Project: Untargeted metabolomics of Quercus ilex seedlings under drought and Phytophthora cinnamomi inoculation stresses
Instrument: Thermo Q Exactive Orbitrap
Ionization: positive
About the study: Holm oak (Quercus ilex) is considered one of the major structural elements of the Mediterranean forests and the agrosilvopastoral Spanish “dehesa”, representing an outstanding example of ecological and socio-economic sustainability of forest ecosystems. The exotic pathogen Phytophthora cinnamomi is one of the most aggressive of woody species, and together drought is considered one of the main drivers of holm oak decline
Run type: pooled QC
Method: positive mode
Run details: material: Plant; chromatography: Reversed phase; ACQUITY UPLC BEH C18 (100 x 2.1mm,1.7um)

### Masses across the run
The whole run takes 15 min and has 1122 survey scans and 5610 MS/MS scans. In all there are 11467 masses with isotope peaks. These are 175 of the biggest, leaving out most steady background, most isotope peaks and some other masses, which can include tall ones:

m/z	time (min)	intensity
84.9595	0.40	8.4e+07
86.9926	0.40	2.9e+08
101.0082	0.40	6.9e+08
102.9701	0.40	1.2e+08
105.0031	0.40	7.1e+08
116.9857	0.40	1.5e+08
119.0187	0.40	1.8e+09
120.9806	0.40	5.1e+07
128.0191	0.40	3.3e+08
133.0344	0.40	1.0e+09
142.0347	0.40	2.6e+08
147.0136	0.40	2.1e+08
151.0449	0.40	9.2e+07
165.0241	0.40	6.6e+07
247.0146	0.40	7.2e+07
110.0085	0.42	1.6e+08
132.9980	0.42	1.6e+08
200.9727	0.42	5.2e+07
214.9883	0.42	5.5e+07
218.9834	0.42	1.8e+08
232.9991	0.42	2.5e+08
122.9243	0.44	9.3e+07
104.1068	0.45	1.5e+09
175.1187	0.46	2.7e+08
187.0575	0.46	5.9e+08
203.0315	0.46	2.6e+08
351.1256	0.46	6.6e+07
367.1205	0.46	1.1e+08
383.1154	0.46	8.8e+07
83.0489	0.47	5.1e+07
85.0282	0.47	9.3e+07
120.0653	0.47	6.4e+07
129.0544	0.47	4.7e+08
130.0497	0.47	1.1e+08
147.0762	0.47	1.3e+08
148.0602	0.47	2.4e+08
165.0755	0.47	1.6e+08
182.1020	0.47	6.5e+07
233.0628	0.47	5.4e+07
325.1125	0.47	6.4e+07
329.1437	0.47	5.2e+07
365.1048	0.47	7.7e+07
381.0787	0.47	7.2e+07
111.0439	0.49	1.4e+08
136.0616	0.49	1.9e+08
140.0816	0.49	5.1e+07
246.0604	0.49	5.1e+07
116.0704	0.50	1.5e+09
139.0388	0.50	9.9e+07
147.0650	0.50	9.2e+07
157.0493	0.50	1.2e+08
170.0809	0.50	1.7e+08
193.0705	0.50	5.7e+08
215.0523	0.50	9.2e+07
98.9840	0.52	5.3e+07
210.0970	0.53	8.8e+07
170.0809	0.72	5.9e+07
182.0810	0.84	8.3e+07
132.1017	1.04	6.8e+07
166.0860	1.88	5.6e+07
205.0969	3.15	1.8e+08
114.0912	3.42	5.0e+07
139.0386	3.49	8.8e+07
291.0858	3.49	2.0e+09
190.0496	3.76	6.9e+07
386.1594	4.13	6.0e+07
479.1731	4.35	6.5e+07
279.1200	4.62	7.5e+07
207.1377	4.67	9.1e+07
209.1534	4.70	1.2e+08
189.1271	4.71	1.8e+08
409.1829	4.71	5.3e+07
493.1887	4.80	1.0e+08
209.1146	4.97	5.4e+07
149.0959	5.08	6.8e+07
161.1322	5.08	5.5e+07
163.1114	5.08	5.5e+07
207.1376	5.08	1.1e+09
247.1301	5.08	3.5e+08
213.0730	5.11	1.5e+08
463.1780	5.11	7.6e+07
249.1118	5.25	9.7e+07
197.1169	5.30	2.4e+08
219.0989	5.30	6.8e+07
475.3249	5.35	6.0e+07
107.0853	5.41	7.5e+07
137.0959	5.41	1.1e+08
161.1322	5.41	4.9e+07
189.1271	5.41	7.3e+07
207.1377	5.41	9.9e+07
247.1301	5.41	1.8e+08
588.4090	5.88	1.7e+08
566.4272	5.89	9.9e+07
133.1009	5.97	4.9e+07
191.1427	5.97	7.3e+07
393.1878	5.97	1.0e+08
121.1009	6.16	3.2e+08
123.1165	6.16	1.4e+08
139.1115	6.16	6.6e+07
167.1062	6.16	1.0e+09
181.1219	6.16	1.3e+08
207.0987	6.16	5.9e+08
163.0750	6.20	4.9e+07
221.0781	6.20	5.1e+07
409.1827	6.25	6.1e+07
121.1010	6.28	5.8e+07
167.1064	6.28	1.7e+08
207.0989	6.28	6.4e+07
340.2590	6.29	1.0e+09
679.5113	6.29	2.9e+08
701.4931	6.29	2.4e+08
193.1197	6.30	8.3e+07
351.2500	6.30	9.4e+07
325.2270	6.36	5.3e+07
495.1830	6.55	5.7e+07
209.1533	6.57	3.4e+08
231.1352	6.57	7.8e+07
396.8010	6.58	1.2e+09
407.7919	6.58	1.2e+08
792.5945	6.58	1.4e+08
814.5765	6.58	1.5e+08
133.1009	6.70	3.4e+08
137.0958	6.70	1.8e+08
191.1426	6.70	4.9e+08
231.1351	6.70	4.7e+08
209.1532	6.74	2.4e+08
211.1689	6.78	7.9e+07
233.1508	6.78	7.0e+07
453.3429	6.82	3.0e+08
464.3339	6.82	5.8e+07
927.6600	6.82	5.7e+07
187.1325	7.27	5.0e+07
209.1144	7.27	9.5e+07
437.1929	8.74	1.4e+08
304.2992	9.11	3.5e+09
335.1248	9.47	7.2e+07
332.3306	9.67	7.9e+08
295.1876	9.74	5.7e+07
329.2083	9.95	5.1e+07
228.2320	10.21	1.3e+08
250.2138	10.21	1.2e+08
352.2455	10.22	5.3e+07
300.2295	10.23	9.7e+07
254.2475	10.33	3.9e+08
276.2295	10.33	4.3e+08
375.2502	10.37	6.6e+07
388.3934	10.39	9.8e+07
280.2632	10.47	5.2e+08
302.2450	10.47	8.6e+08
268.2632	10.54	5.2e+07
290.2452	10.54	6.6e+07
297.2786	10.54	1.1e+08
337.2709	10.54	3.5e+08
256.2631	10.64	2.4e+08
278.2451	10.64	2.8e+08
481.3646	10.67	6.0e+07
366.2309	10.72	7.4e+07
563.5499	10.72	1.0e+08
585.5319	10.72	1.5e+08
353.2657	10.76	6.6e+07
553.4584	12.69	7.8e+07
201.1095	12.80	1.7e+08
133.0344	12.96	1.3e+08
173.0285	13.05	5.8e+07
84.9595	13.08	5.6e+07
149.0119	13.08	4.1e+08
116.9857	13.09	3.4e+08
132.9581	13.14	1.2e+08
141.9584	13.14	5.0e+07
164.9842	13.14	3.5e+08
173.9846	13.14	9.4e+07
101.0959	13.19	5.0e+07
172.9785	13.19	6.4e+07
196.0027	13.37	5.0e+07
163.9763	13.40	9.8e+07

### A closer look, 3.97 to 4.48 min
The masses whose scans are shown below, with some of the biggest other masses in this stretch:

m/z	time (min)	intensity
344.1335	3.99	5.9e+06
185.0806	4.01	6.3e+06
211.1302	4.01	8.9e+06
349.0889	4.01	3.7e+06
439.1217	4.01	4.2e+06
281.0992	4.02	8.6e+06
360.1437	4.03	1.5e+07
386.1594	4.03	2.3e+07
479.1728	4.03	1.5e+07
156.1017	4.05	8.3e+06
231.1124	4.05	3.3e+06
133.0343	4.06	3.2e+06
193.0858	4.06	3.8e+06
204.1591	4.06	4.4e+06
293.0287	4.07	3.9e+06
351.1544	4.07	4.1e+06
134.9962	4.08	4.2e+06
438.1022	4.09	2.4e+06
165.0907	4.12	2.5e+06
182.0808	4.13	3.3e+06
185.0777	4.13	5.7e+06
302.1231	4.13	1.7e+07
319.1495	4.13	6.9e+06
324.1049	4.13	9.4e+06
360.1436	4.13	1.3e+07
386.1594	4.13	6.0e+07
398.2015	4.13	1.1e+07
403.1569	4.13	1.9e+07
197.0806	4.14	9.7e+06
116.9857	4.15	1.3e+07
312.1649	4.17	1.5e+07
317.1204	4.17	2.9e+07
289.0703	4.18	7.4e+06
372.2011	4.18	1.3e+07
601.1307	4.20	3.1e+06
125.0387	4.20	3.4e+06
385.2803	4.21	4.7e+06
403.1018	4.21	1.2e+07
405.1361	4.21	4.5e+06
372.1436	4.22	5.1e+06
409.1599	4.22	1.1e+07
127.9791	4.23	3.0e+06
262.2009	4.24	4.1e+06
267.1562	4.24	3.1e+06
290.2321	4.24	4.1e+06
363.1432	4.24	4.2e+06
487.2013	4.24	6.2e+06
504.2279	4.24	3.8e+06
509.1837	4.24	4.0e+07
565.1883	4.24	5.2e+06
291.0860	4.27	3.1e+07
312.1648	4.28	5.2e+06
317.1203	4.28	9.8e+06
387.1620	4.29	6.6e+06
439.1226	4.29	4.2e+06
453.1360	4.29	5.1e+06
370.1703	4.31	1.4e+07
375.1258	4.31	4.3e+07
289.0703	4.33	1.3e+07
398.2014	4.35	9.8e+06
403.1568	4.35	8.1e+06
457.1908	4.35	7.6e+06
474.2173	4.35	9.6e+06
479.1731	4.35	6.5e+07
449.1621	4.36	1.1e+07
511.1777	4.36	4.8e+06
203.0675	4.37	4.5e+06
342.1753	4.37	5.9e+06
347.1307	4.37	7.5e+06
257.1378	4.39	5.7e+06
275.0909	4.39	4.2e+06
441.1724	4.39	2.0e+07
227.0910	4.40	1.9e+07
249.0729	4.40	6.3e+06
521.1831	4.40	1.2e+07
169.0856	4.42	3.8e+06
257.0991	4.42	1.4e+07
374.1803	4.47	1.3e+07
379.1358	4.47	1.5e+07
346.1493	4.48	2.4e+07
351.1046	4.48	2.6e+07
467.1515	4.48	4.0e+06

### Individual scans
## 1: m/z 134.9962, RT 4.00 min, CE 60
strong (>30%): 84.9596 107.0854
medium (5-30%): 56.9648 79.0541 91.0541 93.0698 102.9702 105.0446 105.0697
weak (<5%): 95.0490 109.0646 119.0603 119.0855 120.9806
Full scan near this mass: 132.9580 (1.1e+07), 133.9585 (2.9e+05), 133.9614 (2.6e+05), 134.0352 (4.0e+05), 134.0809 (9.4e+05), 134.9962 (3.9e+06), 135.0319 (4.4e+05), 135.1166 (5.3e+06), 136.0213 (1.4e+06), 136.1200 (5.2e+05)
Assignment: Likely inorganic or metal-containing ion. Confidence 0.80. The spectrum may be mixed.

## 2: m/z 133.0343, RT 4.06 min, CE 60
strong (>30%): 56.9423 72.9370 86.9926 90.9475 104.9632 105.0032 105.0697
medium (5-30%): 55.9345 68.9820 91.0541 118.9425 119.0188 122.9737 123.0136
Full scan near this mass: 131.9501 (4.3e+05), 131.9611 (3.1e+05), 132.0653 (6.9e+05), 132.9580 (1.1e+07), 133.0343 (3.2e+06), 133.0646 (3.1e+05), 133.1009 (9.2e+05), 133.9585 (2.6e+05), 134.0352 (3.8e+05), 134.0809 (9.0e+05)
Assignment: Likely magnesium adduct ion: MgC3H9O4+. Confidence 0.97. The spectrum may be mixed.

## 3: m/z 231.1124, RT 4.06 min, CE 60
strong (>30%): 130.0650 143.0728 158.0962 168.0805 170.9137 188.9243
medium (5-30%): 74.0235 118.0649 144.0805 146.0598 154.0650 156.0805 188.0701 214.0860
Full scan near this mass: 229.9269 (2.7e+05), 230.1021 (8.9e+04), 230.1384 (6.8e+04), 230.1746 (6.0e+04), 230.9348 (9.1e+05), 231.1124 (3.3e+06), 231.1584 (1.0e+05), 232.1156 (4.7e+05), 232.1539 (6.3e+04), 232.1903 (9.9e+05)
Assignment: [M+H]+ of C13H14N2O2; best candidate, uncertain: Tetrahydroharman-3-carboxylic acid, CC1NC(C(=O)O)Cc2c1[nH]c1ccccc21. Confidence 0.69. Class: Harmala alkaloids.
Chance of each structure for C13H14N2O2 [M+H]+:
0.69 Tetrahydroharman-3-carboxylic acid, CC1NC(C(=O)O)Cc2c1[nH]c1ccccc21
0.04 CC1c2c([nH]c3ccccc23)CNC1C(=O)O
0.27 something else
Peak formulas, by exact mass:
74.0235: C2H4NO2+ (C11H11N lost)
118.0649: C8H8N+ (C5H7NO2 lost)
130.0650: C9H8N+ (C4H7NO2 lost)
143.0728: C10H9N+•
144.0805: C10H10N+ (C3H5NO2 lost)
146.0598: C9H8NO+ (C4H7NO lost)
154.0650: C11H8N+ (C2H7NO2 lost)
156.0805: C11H10N+ (C2H5NO2 lost)
158.0962: C11H12N+ (C2H3NO2 lost)
168.0805: C12H10N+ (CH5NO2 lost)
188.0701: C11H10NO2+ (C2H5N lost)
214.0860: C13H12NO2+ (NH3 lost)

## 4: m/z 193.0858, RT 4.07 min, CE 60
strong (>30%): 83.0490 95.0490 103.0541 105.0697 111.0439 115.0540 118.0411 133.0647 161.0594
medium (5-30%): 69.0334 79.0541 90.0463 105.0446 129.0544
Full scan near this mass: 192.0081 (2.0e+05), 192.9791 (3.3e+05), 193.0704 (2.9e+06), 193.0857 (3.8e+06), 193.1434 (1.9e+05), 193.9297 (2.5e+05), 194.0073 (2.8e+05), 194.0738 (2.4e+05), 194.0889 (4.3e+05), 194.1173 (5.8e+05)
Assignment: The ion is C11H13O3+. Possibly formed in the source. Confidence 1.00.
Peak formulas, by exact mass:
69.0334: C4H5O+ (C7H8O2 lost)
79.0541: C6H7+ (C5H6O3 lost)
83.0490: C5H7O+ (C6H6O2 lost)
90.0463: C7H6+•
95.0490: C6H7O+ (C5H6O2 lost)
103.0541: C8H7+ (C3H6O3 lost)
105.0697: C8H9+ (C3H4O3 lost)
111.0439: C6H7O2+ (C5H6O lost)
115.0540: C9H7+ (C2H6O3 lost)
118.0411: C8H6O+•
129.0544: C6H9O3+ (C5H4 lost)
133.0647: C9H9O+ (C2H4O2 lost)
161.0594: C10H9O2+ (CH4O lost)

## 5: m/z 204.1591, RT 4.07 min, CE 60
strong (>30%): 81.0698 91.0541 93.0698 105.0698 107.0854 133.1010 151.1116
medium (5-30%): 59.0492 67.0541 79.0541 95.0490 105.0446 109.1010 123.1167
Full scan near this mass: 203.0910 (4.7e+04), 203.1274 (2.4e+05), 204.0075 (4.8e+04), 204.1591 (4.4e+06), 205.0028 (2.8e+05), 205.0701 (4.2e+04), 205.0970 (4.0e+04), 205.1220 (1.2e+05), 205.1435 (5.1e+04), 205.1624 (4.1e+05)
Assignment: Likely formula C10H18O3 ([M+NH4]+, ion C10H22NO3+). Confidence 0.97. Class: Prenol lipids.
Peak formulas, by exact mass:
59.0492: C3H7O+ (C7H15NO2 lost)
67.0541: C5H7+
79.0541: C6H7+
81.0698: C6H9+
91.0541: C7H7+
93.0698: C7H9+
95.0490: C6H7O+
105.0698: C8H9+
107.0854: C8H11+
109.1010: C8H13+
123.1167: C9H15+
133.1010: C10H13+
151.1116: C10H15O+ (2 H2O + NH3 lost)

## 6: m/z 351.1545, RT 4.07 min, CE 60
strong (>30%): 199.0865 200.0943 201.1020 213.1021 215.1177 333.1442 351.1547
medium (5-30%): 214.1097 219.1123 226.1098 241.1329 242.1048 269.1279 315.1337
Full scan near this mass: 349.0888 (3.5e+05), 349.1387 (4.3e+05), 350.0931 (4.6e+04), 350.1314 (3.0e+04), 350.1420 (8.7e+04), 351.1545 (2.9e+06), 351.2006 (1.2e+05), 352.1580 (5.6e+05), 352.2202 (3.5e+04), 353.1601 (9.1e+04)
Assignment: Likely formula C17H22N2O6 ([M+H]+, ion C17H23N2O6+). Confidence 0.79.
Peak formulas, by exact mass:
199.0865: C12H11N2O+ (C5H12O5 lost)
200.0943: C12H12N2O+•
201.1020: C12H13N2O+ (C5H10O5 lost)
213.1021: C13H13N2O+ (C4H10O5 lost)
214.1097: C13H14N2O+•
215.1177: C13H15N2O+ (C4H8O5 lost)
219.1123: C12H15N2O2+ (C5H8O4 lost)
226.1098: C14H14N2O+•
241.1329: C15H17N2O+ (C2H6O5 lost)
242.1048: C14H14N2O2+•
269.1279: C16H17N2O2+
315.1337: C17H19N2O4+ (2 H2O lost)
333.1442: C17H21N2O5+ (H2O lost)
351.1547: C17H23N2O6+ (precursor)

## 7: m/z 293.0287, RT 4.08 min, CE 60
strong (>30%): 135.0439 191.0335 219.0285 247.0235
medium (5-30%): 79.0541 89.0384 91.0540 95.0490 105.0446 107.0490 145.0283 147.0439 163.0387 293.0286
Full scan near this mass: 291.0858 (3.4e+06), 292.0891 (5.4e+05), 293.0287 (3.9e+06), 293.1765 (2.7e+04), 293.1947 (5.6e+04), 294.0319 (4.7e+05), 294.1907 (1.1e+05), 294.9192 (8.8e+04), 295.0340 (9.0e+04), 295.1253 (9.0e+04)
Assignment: Likely formula C13H8O8 ([M+H]+, ion C13H9O8+). Confidence 0.97.
Chance of each structure for C13H8O8 [M+H]+:
0.24 O=C(O)Cc1c2c3c(cc(O)c(O)c3oc1=O)C(=O)OC2
0.12 Brevifolincarboxylic acid, O=C1CC(C(=O)O)c2c1oc(=O)c1cc(O)c(O)c(O)c21
0.04 O=C1CC(C(=O)O)c2oc3c(O)c(O)c(O)cc3c(=O)c21
0.60 something else
Peak formulas, by exact mass:
89.0384: C7H5+
145.0283: C9H5O2+ (C4H4O6 lost)
147.0439: C9H7O2+ (C4H2O6 lost)
163.0387: C9H7O3+ (C4H2O5 lost)
191.0335: C10H7O4+ (C3H2O4 lost)
219.0285: C11H7O5+ (C2H2O3 lost)
247.0235: C12H7O6+ (CH2O2 lost)
293.0286: C13H9O8+ (precursor)

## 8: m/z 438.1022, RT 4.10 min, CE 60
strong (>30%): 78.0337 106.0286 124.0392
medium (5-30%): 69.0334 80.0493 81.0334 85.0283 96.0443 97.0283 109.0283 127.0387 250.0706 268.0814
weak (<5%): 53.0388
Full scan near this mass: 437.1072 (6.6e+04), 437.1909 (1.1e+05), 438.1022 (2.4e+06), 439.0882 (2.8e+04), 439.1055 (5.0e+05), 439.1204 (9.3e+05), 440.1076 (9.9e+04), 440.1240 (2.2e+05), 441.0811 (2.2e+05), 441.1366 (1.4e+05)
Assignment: The ion is C19H20NO11+. Confidence 1.00.
Peak formulas, by exact mass:
53.0388: C4H5+
69.0334: C4H5O+
78.0337: C5H4N+
80.0493: C5H6N+
81.0334: C5H5O+
85.0283: C4H5O2+
96.0443: C5H6NO+
97.0283: C5H5O2+
106.0286: C6H4NO+
109.0283: C6H5O2+
124.0392: C6H6NO2+
127.0387: C6H7O3+
250.0706: C12H12NO5+ (C7H8O6 lost)
268.0814: C12H14NO6+ (C7H6O5 lost)

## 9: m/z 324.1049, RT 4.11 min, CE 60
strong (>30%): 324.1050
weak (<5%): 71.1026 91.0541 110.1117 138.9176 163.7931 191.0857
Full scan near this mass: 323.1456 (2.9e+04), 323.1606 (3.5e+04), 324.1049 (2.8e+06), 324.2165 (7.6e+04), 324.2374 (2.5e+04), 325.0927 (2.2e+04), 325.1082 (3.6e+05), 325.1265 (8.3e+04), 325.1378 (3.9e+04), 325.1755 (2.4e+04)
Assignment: The ion is C13H19NNaO7+. Another ion of the same compound would help confirm this.

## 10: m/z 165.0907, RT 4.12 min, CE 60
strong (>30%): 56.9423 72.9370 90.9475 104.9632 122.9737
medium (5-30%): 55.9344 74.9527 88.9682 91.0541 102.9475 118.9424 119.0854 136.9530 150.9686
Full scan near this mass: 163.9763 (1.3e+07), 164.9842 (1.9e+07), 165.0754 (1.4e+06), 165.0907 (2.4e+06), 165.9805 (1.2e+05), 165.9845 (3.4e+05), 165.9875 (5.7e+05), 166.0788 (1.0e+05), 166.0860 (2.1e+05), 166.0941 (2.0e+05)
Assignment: Best ion formula, uncertain: C10H13O2+. Much of the strong signal is not assigned to this ion. The spectrum may be mixed.

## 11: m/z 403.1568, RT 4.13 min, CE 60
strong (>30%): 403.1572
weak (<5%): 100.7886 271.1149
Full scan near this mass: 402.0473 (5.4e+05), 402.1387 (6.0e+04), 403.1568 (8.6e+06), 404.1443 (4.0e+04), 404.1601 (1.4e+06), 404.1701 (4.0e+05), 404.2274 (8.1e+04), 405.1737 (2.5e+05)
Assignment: Tentatively C=C(C)CCOC1OC(COC2OCC(O)C(O)C2O)C(O)C(O)C1O or a related isomer (C16H28O10, [M+Na]+). Confidence 0.52. Class: Fatty Acyls. Another ion of the same compound would help confirm this.
Peak formulas, by exact mass:
271.1149: C11H20NaO6+ (C5H8O4 lost)
403.1572: C16H28NaO10+ (precursor)

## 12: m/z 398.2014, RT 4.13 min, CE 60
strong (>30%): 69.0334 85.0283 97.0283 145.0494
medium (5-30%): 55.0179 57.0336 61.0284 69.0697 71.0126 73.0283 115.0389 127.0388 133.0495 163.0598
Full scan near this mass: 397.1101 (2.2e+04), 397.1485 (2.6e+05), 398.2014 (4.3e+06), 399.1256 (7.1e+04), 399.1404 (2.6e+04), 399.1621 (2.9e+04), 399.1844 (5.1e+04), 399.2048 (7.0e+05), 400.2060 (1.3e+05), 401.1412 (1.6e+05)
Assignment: Comes out with scan 11, and together they fit one molecule, C16H28O10, as [M+Na]+ there and [M+NH4]+ here. Tentatively C=C(C)CCOC1OC(COC2OCC(O)C(O)C2O)C(O)C(O)C1O or a related isomer (C16H28O10, [M+NH4]+). Confidence 0.52. Class: Fatty Acyls.
Peak formulas, by exact mass:
55.0179: C3H3O+
57.0336: C3H5O+
61.0284: C2H5O2+
69.0334: C4H5O+
69.0697: C5H9+
71.0126: C3H3O2+
73.0283: C3H5O2+
85.0283: C4H5O2+
97.0283: C5H5O2+
115.0389: C5H7O3+
127.0388: C6H7O3+
133.0495: C5H9O4+
145.0494: C6H9O4+
163.0598: C6H11O5+

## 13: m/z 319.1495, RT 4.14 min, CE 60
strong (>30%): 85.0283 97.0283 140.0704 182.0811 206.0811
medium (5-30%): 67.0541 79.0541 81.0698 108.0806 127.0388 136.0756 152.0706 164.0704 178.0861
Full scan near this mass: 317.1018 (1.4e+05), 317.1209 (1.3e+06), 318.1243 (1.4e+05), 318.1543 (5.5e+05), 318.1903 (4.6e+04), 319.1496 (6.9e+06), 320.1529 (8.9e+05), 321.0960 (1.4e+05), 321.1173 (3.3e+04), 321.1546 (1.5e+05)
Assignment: Comes out with scan 9, and together they fit one molecule, C13H19NO7, as [M+Na]+ there and [M+NH4]+ here. The ion is then C13H23N2O7+.
Chance of each structure for C13H19NO7 [M+NH4]+:
0.28 CCC1=C(C)C(=O)N(C2OC(CO)C(O)C(O)C2O)C1=O
0.72 something else
Peak formulas, by exact mass:
67.0541: C5H7+
79.0541: C6H7+
81.0698: C6H9+
85.0283: C4H5O2+
97.0283: C5H5O2+
108.0806: C7H10N+
127.0388: C6H7O3+ (C7H16N2O4 lost)
136.0756: C8H10NO+ (C5H13NO6 lost)
140.0704: C7H10NO2+ (C6H13NO5 lost)
152.0706: C8H10NO2+ (C5H13NO5 lost)
164.0704: C9H10NO2+
178.0861: C10H12NO2+
182.0811: C9H12NO3+ (C4H11NO4 lost)
206.0811: C11H12NO3+

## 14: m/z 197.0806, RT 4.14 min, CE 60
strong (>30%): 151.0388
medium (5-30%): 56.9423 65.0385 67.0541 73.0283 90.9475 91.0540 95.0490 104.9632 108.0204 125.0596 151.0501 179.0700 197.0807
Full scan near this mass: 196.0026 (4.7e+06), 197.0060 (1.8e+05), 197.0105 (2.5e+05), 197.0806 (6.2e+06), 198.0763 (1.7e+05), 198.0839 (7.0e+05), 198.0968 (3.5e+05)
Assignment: Best ion formula, uncertain: C10H13O4+. Another ion of the same compound would help confirm this. Confidence 0.86.
Peak formulas, by exact mass:
65.0385: C5H5+ (C5H8O4 lost)
67.0541: C5H7+ (C5H6O4 lost)
73.0283: C3H5O2+ (C7H8O2 lost)
91.0540: C7H7+ (C3H6O4 lost)
95.0490: C6H7O+ (C4H6O3 lost)
108.0204: C6H4O2+•
125.0596: C7H9O2+ (C3H4O2 lost)
151.0388: C8H7O3+ (C2H6O lost)
179.0700: C10H11O3+ (H2O lost)
197.0807: C10H13O4+ (precursor)

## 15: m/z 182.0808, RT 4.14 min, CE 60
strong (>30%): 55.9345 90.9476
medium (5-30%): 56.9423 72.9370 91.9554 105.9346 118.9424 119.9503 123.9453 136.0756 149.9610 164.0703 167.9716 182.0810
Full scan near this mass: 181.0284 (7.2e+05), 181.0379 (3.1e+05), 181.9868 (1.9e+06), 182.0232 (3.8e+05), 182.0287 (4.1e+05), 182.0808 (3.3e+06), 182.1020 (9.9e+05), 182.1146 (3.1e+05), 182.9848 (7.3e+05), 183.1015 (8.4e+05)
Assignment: Appears at about the same time as scan 13, whose fragments include this mass, so it may be a piece broken off in the ion source. From this scan alone: Best ion formula, uncertain: C9H12NO3+. The call may need more than this one scan. Much of the strong signal is not assigned to this ion. The spectrum may be mixed.

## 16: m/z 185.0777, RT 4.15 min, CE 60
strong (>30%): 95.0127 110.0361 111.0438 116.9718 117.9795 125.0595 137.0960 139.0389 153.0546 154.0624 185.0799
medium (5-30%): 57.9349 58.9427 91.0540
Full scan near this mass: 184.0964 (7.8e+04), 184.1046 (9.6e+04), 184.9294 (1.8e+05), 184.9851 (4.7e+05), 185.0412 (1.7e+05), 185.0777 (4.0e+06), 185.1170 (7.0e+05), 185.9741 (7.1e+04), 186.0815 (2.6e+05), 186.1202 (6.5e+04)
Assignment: By mass alone: 139.0389 C7H7O3+, 111.0438 C6H7O2+.

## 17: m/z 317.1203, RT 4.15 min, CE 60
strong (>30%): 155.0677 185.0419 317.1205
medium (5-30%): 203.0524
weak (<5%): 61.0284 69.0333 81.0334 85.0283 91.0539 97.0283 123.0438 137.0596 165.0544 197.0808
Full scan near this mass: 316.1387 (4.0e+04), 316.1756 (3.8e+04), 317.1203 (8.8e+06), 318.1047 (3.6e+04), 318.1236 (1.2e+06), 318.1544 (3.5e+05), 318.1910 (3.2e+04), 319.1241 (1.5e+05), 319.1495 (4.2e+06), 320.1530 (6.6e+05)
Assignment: Likely formula C12H22O8 ([M+Na]+, ion C12H22NaO8+). Confidence 0.98.
Peak formulas, by exact mass:
69.0333: C4H5O+
81.0334: C5H5O+
85.0283: C4H5O2+
97.0283: C5H5O2+
123.0438: C7H7O2+
155.0677: C6H12NaO3+ (C6H10O5 lost)
165.0544: C9H9O3+
185.0419: C6H10NaO5+ (C6H12O3 lost)
203.0524: C6H12NaO6+ (C6H10O2 lost)
317.1205: C12H22NaO8+ (precursor)

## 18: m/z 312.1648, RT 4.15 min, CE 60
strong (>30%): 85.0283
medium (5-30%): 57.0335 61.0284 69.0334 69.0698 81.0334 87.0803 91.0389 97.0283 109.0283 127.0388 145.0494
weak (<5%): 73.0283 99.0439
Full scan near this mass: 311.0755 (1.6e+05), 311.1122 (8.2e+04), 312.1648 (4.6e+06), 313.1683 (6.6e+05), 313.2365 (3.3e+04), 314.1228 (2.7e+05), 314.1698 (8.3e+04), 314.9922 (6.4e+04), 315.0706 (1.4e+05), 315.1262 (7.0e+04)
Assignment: Appears at about the same time as scan 17, and the two masses fit one molecule, C12H22O8, as [M+Na]+ there and [M+NH4]+ here. That would make the ion C12H26NO8+.
Peak formulas, by exact mass:
57.0335: C3H5O+
61.0284: C2H5O2+
69.0334: C4H5O+
69.0698: C5H9+
73.0283: C3H5O2+
81.0334: C5H5O+
85.0283: C4H5O2+
87.0803: C5H11O+
91.0389: C3H7O3+
97.0283: C5H5O2+
109.0283: C6H5O2+
127.0388: C6H7O3+
145.0494: C6H9O4+

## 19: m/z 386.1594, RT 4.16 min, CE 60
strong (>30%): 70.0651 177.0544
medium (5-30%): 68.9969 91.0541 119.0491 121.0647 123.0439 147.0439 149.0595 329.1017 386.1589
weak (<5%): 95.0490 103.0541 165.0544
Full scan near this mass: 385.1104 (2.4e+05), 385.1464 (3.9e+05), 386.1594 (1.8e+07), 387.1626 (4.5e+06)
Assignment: Best ion formula, uncertain: C21H24NO6+. Another ion of the same compound would help confirm this. Confidence 0.89.
Peak formulas, by exact mass:
68.9969: C3HO2+
70.0651: C4H8N+
91.0541: C7H7+
95.0490: C6H7O+
119.0491: C8H7O+
121.0647: C8H9O+
123.0439: C7H7O2+
147.0439: C9H7O2+
149.0595: C9H9O2+
177.0544: C10H9O3+
329.1017: C18H17O6+ (C3H7N lost)
386.1589: C21H24NO6+ (precursor)

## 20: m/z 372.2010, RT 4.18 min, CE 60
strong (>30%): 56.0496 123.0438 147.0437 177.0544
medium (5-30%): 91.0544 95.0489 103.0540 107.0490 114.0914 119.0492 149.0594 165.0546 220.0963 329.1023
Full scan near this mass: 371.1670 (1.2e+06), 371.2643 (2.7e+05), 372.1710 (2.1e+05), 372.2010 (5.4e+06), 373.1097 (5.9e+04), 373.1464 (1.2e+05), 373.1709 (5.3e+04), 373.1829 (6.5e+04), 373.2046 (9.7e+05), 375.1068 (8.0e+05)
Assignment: Best ion formula, uncertain: C18H30NO7+. Confidence 0.53.
Peak formulas, by exact mass:
56.0496: C3H6N+
91.0544: C7H7+
95.0489: C6H7O+
103.0540: C8H7+
107.0490: C7H7O+
114.0914: C6H12NO+
119.0492: C8H7O+
123.0438: C7H7O2+
147.0437: C9H7O2+
149.0594: C9H9O2+
165.0546: C9H9O3+
177.0544: C10H9O3+

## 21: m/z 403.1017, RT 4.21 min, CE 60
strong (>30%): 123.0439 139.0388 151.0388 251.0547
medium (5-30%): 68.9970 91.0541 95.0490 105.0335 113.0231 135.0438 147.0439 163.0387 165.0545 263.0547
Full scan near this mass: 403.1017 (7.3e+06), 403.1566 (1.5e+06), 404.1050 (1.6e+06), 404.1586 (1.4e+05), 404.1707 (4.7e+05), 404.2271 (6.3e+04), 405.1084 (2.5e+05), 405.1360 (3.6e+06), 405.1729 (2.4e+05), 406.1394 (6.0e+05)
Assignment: Likely formula C20H18O9 ([M+H]+, ion C20H19O9+). Confidence 0.93.
Chance of each structure for C20H18O9 [M+H]+:
0.14 O=C1COC(Cc2c(O)cc(O)c3c2OC(c2ccc(O)c(O)c2)C(O)C3)=C1O
0.10 O=C1COC(Cc2c(O)cc3c(c2O)CC(O)C(c2ccc(O)c(O)c2)O3)=C1O
0.76 something else
Peak formulas, by exact mass:
68.9970: C3HO2+
91.0541: C7H7+
95.0490: C6H7O+
105.0335: C7H5O+
113.0231: C5H5O3+
123.0439: C7H7O2+
135.0438: C8H7O2+
139.0388: C7H7O3+
147.0439: C9H7O2+
151.0388: C8H7O3+
163.0387: C9H7O3+
165.0545: C9H9O3+
251.0547: C12H11O6+ (C8H8O3 lost)
263.0547: C13H11O6+ (C7H8O3 lost)

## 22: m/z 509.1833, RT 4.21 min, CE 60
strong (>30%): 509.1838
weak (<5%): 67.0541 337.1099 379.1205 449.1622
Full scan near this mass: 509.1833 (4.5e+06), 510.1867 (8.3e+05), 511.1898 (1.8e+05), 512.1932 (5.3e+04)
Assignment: Best ion formula, uncertain: C19H34NaO14+. Confidence 0.74.
Peak formulas, by exact mass:
67.0541: C5H7+
337.1099: C11H22NaO10+ (C8H12O4 lost)
379.1205: C13H24NaO11+ (C6H10O3 lost)
449.1622: C17H30NaO12+ (C2H4O2 lost)
509.1838: C19H34NaO14+ (precursor)

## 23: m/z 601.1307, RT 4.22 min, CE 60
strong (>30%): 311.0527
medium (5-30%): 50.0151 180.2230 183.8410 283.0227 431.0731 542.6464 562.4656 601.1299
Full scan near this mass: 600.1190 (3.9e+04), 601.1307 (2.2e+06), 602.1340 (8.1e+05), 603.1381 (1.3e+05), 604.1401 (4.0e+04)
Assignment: Best ion formula, uncertain: C30H26NaO12+. A better scan would help confirm this. Confidence 0.69.
Peak formulas, by exact mass:
311.0527: C15H12NaO6+
431.0731: C22H16NaO8+ (C8H10O4 lost)
601.1299: C30H26NaO12+ (precursor)

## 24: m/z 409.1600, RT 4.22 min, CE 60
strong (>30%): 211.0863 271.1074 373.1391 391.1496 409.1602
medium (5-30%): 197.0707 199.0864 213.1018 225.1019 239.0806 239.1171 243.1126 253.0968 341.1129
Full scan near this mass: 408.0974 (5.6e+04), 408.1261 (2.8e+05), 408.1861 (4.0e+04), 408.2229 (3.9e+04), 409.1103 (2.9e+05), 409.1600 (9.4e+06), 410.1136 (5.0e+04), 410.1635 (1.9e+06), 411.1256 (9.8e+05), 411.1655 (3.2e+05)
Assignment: Likely formula C19H24N2O8 ([M+H]+, ion C19H25N2O8+). Confidence 0.78.
Peak formulas, by exact mass:
197.0707: C12H9N2O+
199.0864: C12H11N2O+
211.0863: C13H11N2O+ (C6H14O7 lost)
213.1018: C13H13N2O+ (C6H12O7 lost)
225.1019: C14H13N2O+ (C5H12O7 lost)
239.1171: C15H15N2O+ (C4H10O7 lost)
243.1126: C14H15N2O2+ (C5H10O6 lost)
271.1074: C15H15N2O3+ (C4H10O5 lost)
341.1129: C18H17N2O5+
373.1391: C19H21N2O6+ (2 H2O lost)
391.1496: C19H23N2O7+ (H2O lost)
409.1602: C19H25N2O8+ (precursor)

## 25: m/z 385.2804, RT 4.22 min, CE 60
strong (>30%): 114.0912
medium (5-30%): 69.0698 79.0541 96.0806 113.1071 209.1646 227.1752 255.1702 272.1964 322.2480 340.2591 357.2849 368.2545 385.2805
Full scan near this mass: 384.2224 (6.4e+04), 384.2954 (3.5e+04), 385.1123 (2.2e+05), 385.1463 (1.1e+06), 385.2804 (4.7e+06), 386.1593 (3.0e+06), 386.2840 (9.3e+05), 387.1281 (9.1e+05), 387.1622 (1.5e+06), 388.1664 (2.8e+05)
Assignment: Likely formula C19H36N4O4 ([M+H]+, ion C19H37N4O4+). Confidence 0.92.
Peak formulas, by exact mass:
69.0698: C5H9+
79.0541: C6H7+
96.0806: C6H10N+
113.1071: C6H13N2+
114.0912: C6H12NO+
209.1646: C12H21N2O+ (C7H16N2O3 lost)
227.1752: C12H23N2O2+ (C7H14N2O2 lost)
255.1702: C13H23N2O3+ (C6H14N2O lost)
272.1964: C13H26N3O3+ (C6H11NO lost)
322.2480: C18H32N3O2+ (CH5NO2 lost)
340.2591: C18H34N3O3+ (CH3NO lost)
357.2849: C18H37N4O3+ (CO lost)
368.2545: C19H34N3O4+ (NH3 lost)
385.2805: C19H37N4O4+ (precursor)

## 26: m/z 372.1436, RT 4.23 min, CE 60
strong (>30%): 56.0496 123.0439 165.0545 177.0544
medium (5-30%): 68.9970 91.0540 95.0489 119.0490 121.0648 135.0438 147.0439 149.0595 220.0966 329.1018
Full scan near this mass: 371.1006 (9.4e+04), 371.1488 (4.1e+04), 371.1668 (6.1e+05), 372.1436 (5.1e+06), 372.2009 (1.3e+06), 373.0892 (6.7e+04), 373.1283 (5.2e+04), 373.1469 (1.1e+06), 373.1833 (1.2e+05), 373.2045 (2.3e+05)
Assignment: Best ion formula, uncertain: C20H22NO6+. Confidence 0.78.
Peak formulas, by exact mass:
56.0496: C3H6N+
68.9970: C3HO2+
91.0540: C7H7+
95.0489: C6H7O+
119.0490: C8H7O+
121.0648: C8H9O+
123.0439: C7H7O2+
135.0438: C8H7O2+
147.0439: C9H7O2+
149.0595: C9H9O2+
165.0545: C9H9O3+
177.0544: C10H9O3+ (C10H13NO3 lost)
220.0966: C12H14NO3+ (C8H8O3 lost)
329.1018: C18H17O6+ (C2H5N lost)

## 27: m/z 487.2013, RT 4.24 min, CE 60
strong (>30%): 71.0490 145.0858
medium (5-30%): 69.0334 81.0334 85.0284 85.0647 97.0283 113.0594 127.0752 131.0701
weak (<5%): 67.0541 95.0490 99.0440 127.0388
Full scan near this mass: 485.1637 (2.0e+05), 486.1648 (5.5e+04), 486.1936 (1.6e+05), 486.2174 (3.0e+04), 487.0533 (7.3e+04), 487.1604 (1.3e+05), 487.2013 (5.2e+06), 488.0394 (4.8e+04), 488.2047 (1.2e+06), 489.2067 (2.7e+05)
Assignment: Comes out with scan 22, and the two masses fit one molecule, C19H34O14, as [M+Na]+ there and [M+H]+ here. The ion is then C19H35O14+.
Peak formulas, by exact mass:
67.0541: C5H7+
69.0334: C4H5O+
71.0490: C4H7O+
81.0334: C5H5O+
85.0284: C4H5O2+
85.0647: C5H9O+
97.0283: C5H5O2+
113.0594: C6H9O2+
127.0752: C7H11O2+
131.0701: C6H11O3+
145.0858: C7H13O3+

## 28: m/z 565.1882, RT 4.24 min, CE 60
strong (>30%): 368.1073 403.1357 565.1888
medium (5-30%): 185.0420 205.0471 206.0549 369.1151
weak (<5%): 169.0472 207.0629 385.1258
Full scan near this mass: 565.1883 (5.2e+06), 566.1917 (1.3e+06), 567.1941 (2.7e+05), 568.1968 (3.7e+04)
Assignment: Likely formula C25H34O13 ([M+Na]+, ion C25H34NaO13+). Confidence 0.98.
Chance of each structure for C25H34O13 [M+Na]+:
0.13 COc1cc(C(O)C(CO)Oc2c(O)cc(CCCO)cc2OC2OC(CO)C(O)C(O)C2O)ccc1O
0.87 something else
Peak formulas, by exact mass:
185.0420: C6H10NaO5+
205.0471: C9H10NaO4+
206.0549: C9H11NaO4+•
368.1073: C15H21NaO9+•
369.1151: C15H22NaO9+ (C10H12O4 lost)
403.1357: C19H24NaO8+ (C6H10O5 lost)
565.1888: C25H34NaO13+ (precursor)

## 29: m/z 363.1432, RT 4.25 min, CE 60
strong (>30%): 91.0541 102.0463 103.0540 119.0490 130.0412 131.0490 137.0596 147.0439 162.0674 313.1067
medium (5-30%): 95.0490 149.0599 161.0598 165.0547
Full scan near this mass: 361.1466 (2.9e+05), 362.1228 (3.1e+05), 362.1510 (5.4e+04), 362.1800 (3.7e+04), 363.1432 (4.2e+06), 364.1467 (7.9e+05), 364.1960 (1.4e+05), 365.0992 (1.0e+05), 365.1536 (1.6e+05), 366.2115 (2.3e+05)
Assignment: Likely formula C19H22O7 ([M+H]+, ion C19H23O7+). Confidence 0.90.
Peak formulas, by exact mass:
91.0541: C7H7+
95.0490: C6H7O+
102.0463: C8H6+•
103.0540: C8H7+
119.0490: C8H7O+
130.0412: C9H6O+•
131.0490: C9H7O+
137.0596: C8H9O2+
147.0439: C9H7O2+
149.0599: C9H9O2+
161.0598: C10H9O2+
162.0674: C10H10O2+•
165.0547: C9H9O3+ (C10H14O4 lost)
313.1067: C18H17O5+

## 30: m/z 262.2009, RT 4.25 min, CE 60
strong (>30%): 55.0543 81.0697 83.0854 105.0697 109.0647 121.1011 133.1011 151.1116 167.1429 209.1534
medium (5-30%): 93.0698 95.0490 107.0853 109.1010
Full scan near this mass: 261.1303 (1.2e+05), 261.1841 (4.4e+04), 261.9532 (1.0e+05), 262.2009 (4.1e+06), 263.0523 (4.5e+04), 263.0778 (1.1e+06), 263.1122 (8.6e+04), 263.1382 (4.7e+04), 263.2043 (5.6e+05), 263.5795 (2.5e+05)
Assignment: The ion is C13H28NO4+. Confidence 0.98.
Peak formulas, by exact mass:
55.0543: C4H7+
81.0697: C6H9+
83.0854: C6H11+ (C7H17NO4 lost)
93.0698: C7H9+
95.0490: C6H7O+
105.0697: C8H9+
107.0853: C8H11+
109.0647: C7H9O+
109.1010: C8H13+
121.1011: C9H13+
133.1011: C10H13+
151.1116: C10H15O+
167.1429: C11H19O+
209.1534: C13H21O2+ (2 H2O + NH3 lost)

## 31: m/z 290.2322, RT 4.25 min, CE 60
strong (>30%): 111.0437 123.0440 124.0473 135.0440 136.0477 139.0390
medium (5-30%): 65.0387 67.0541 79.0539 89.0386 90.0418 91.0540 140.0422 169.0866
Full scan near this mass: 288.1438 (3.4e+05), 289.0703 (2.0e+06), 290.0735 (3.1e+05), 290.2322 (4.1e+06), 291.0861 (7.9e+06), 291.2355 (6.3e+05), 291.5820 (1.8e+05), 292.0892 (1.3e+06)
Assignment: Best ion formula, uncertain: C15H32NO4+. The call may need more than this one scan.

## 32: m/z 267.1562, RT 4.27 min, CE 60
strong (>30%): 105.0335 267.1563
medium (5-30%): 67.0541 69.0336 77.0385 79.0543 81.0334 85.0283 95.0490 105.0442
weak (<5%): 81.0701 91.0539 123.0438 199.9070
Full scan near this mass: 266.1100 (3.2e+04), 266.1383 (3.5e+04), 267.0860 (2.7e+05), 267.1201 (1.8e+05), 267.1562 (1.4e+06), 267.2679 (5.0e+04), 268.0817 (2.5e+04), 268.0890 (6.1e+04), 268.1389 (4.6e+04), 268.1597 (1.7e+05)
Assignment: Best ion formula, uncertain: C13H24NaO4+. Confidence 0.66.
Peak formulas, by exact mass:
67.0541: C5H7+
69.0336: C4H5O+ (C9H19NaO3 lost)
77.0385: C6H5+
79.0543: C6H7+
81.0334: C5H5O+
81.0701: C6H9+ (C7H15NaO4 lost)
85.0283: C4H5O2+ (C9H19NaO2 lost)
91.0539: C7H7+
95.0490: C6H7O+
105.0335: C7H5O+
123.0438: C7H7O2+
267.1563: C13H24NaO4+ (precursor)

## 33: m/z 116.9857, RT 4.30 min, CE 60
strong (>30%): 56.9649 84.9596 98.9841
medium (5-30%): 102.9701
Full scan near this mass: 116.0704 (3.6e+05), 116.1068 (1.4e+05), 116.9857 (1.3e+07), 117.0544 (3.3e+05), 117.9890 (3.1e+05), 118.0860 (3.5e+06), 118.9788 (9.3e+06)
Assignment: Likely inorganic or metal-containing ion. Confidence 0.80.

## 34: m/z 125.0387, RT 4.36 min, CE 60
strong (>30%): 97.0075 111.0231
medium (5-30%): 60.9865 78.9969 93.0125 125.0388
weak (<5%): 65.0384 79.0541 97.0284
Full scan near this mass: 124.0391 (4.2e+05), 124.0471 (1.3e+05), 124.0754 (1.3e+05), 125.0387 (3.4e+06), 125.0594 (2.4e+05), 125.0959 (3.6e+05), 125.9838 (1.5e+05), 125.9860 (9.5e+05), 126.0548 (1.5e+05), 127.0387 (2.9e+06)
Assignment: Likely aluminium adduct ion: AlC2H10O4+. Confidence 0.86.

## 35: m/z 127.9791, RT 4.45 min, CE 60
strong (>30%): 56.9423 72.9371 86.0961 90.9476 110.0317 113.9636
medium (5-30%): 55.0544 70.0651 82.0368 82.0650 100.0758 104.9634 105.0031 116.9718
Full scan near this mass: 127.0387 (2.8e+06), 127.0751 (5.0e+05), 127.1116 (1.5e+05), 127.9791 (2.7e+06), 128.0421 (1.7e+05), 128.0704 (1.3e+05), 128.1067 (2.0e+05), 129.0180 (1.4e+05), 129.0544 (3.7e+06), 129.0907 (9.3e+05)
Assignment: Unassigned.

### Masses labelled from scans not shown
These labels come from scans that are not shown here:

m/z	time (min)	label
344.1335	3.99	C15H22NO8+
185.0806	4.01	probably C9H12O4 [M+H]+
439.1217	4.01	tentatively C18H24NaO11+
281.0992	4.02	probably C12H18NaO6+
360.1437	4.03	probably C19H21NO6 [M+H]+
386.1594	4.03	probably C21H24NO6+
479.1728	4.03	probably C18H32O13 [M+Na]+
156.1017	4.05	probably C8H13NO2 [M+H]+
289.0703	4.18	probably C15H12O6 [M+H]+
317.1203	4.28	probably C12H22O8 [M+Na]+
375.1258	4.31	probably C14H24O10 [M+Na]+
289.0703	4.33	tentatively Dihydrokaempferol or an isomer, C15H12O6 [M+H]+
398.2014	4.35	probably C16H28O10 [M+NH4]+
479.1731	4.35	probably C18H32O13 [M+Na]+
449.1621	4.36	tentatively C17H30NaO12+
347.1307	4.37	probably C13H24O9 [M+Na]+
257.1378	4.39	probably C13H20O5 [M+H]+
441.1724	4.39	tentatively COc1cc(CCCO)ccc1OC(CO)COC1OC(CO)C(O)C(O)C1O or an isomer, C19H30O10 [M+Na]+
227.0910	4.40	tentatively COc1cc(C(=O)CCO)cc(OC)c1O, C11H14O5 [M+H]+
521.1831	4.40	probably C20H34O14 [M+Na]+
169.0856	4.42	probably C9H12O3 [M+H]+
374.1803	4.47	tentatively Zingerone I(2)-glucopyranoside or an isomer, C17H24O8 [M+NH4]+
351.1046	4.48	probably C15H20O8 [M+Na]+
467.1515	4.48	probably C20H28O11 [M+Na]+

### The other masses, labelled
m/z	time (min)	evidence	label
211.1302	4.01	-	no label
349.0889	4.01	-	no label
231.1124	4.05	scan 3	tentatively Tetrahydroharman-3-carboxylic acid, C13H14N2O2 [M+H]+
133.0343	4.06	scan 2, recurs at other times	probably a magnesium adduct ion (perhaps background, or a peak's tail)
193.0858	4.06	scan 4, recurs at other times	C11H13O3+ (perhaps background, or a peak's tail)
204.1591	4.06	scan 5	probably C10H18O3 [M+NH4]+
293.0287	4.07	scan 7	probably C13H8O8 [M+H]+
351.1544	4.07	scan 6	probably C17H22N2O6 [M+H]+
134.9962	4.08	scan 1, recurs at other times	probably an inorganic or metal-containing ion (perhaps background, or a peak's tail)
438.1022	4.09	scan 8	C19H20NO11+
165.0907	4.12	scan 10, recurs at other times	tentatively C10H13O2+ (the spectrum may be mixed) (perhaps background, or a peak's tail)
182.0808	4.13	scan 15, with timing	C9H12NO3+, probably an in-source fragment of the molecule that gives 319.1495 (C13H19NO7)
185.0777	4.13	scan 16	no label
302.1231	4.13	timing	probably [M+H]+ of the molecule that gives 319.1495 (C13H19NO7)
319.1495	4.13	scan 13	probably C13H19NO7 [M+NH4]+
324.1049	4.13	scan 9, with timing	probably [M+Na]+ of the molecule that gives 319.1495 (C13H19NO7)
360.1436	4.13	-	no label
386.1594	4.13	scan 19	tentatively C21H24NO6+
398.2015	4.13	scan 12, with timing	probably [M+NH4]+ of the molecule that gives 403.1569 (tentatively C=C(C)CCOC1OC(COC2OCC(O)C(O)C2O)C(O)C(O)C1O or an isomer)
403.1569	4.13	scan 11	tentatively C=C(C)CCOC1OC(COC2OCC(O)C(O)C2O)C(O)C(O)C1O or an isomer, C16H28O10 [M+Na]+
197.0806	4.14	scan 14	tentatively C10H13O4+
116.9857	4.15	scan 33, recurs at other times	probably an inorganic or metal-containing ion (perhaps background, or a peak's tail)
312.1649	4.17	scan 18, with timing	probably [M+NH4]+ of the molecule that gives 317.1204 (C12H22O8)
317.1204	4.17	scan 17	probably C12H22O8 [M+Na]+
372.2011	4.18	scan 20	tentatively C18H30NO7+
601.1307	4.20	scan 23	tentatively C30H26NaO12+
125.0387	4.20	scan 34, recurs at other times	probably an aluminium adduct ion (perhaps background, or a peak's tail)
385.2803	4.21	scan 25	probably C19H36N4O4 [M+H]+
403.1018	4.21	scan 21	probably C20H18O9 [M+H]+
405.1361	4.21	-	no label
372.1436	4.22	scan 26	tentatively C20H22NO6+
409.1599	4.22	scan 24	probably C19H24N2O8 [M+H]+
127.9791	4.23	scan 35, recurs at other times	no label (perhaps background, or a peak's tail)
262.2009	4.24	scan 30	C13H28NO4+
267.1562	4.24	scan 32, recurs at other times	tentatively C13H24NaO4+ (perhaps background, or a peak's tail)
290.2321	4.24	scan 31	tentatively C15H32NO4+
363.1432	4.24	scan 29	probably C19H22O7 [M+H]+
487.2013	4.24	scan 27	probably C19H34O14 [M+H]+
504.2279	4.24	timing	probably [M+NH4]+ of the molecule that gives 487.2013 (C19H34O14)
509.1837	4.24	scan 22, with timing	probably [M+Na]+ of the molecule that gives 487.2013 (C19H34O14)
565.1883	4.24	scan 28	probably C25H34O13 [M+Na]+
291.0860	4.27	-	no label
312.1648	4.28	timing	probably [M+NH4]+ of the molecule that gives 317.1203 (C12H22O8)
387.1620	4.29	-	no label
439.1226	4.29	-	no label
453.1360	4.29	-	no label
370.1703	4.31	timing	probably [M+NH4]+ of the molecule that gives 375.1258 (C14H24O10)
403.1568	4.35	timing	probably [M+Na]+ of the molecule that gives 398.2014 (C16H28O10)
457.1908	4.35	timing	probably [M+H]+ of the molecule that gives 479.1731 (C18H32O13)
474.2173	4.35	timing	probably [M+NH4]+ of the molecule that gives 479.1731 (C18H32O13)
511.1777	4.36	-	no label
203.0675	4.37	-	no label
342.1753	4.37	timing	probably [M+NH4]+ of the molecule that gives 347.1307 (C13H24O9)
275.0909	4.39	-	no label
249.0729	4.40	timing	probably [M+Na]+ of the molecule that gives 227.0910 (tentatively COc1cc(C(=O)CCO)cc(OC)c1O)
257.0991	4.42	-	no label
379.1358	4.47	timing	probably [M+Na]+ of the molecule that gives 374.1803 (tentatively Zingerone I(2)-glucopyranoside or an isomer)
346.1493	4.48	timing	probably [M+NH4]+ of the molecule that gives 351.1046 (C15H20O8)

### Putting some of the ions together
- At 4.13 min, 2 masses probably come from one molecule, tentatively C=C(C)CCOC1OC(COC2OCC(O)C(O)C2O)C(O)C(O)C1O or an isomer (C16H28O10): 403.1569 [M+Na]+ and 398.2015 [M+NH4]+.
- At 4.13 min, 4 masses probably come from one molecule, C13H19NO7: 319.1495 [M+NH4]+, 302.1231 [M+H]+, 324.1049 [M+Na]+ and 182.0808 fragment.
- At 4.17 min, 2 masses probably come from one molecule, C12H22O8: 317.1204 [M+Na]+ and 312.1649 [M+NH4]+.
- At 4.24 min, 3 masses probably come from one molecule, C19H34O14: 487.2013 [M+H]+, 509.1837 [M+Na]+ and 504.2279 [M+NH4]+.
- At 4.28 min, 2 masses probably come from one molecule, C12H22O8: 317.1203 [M+Na]+ and 312.1648 [M+NH4]+.
- At 4.31 min, 2 masses probably come from one molecule, C14H24O10: 375.1258 [M+Na]+ and 370.1703 [M+NH4]+.
- At 4.35 min, 3 masses probably come from one molecule, C18H32O13: 479.1731 [M+Na]+, 457.1908 [M+H]+ and 474.2173 [M+NH4]+.
- At 4.35 min, 2 masses probably come from one molecule, C16H28O10: 398.2014 [M+NH4]+ and 403.1568 [M+Na]+.
- At 4.37 min, 2 masses probably come from one molecule, C13H24O9: 347.1307 [M+Na]+ and 342.1753 [M+NH4]+.
- At 4.40 min, 2 masses probably come from one molecule, tentatively COc1cc(C(=O)CCO)cc(OC)c1O (C11H14O5): 227.0910 [M+H]+ and 249.0729 [M+Na]+.
- At 4.47 min, 2 masses probably come from one molecule, tentatively Zingerone I(2)-glucopyranoside or an isomer (C17H24O8): 374.1803 [M+NH4]+ and 379.1358 [M+Na]+.
- At 4.48 min, 2 masses probably come from one molecule, C15H20O8: 351.1046 [M+Na]+ and 346.1493 [M+NH4]+.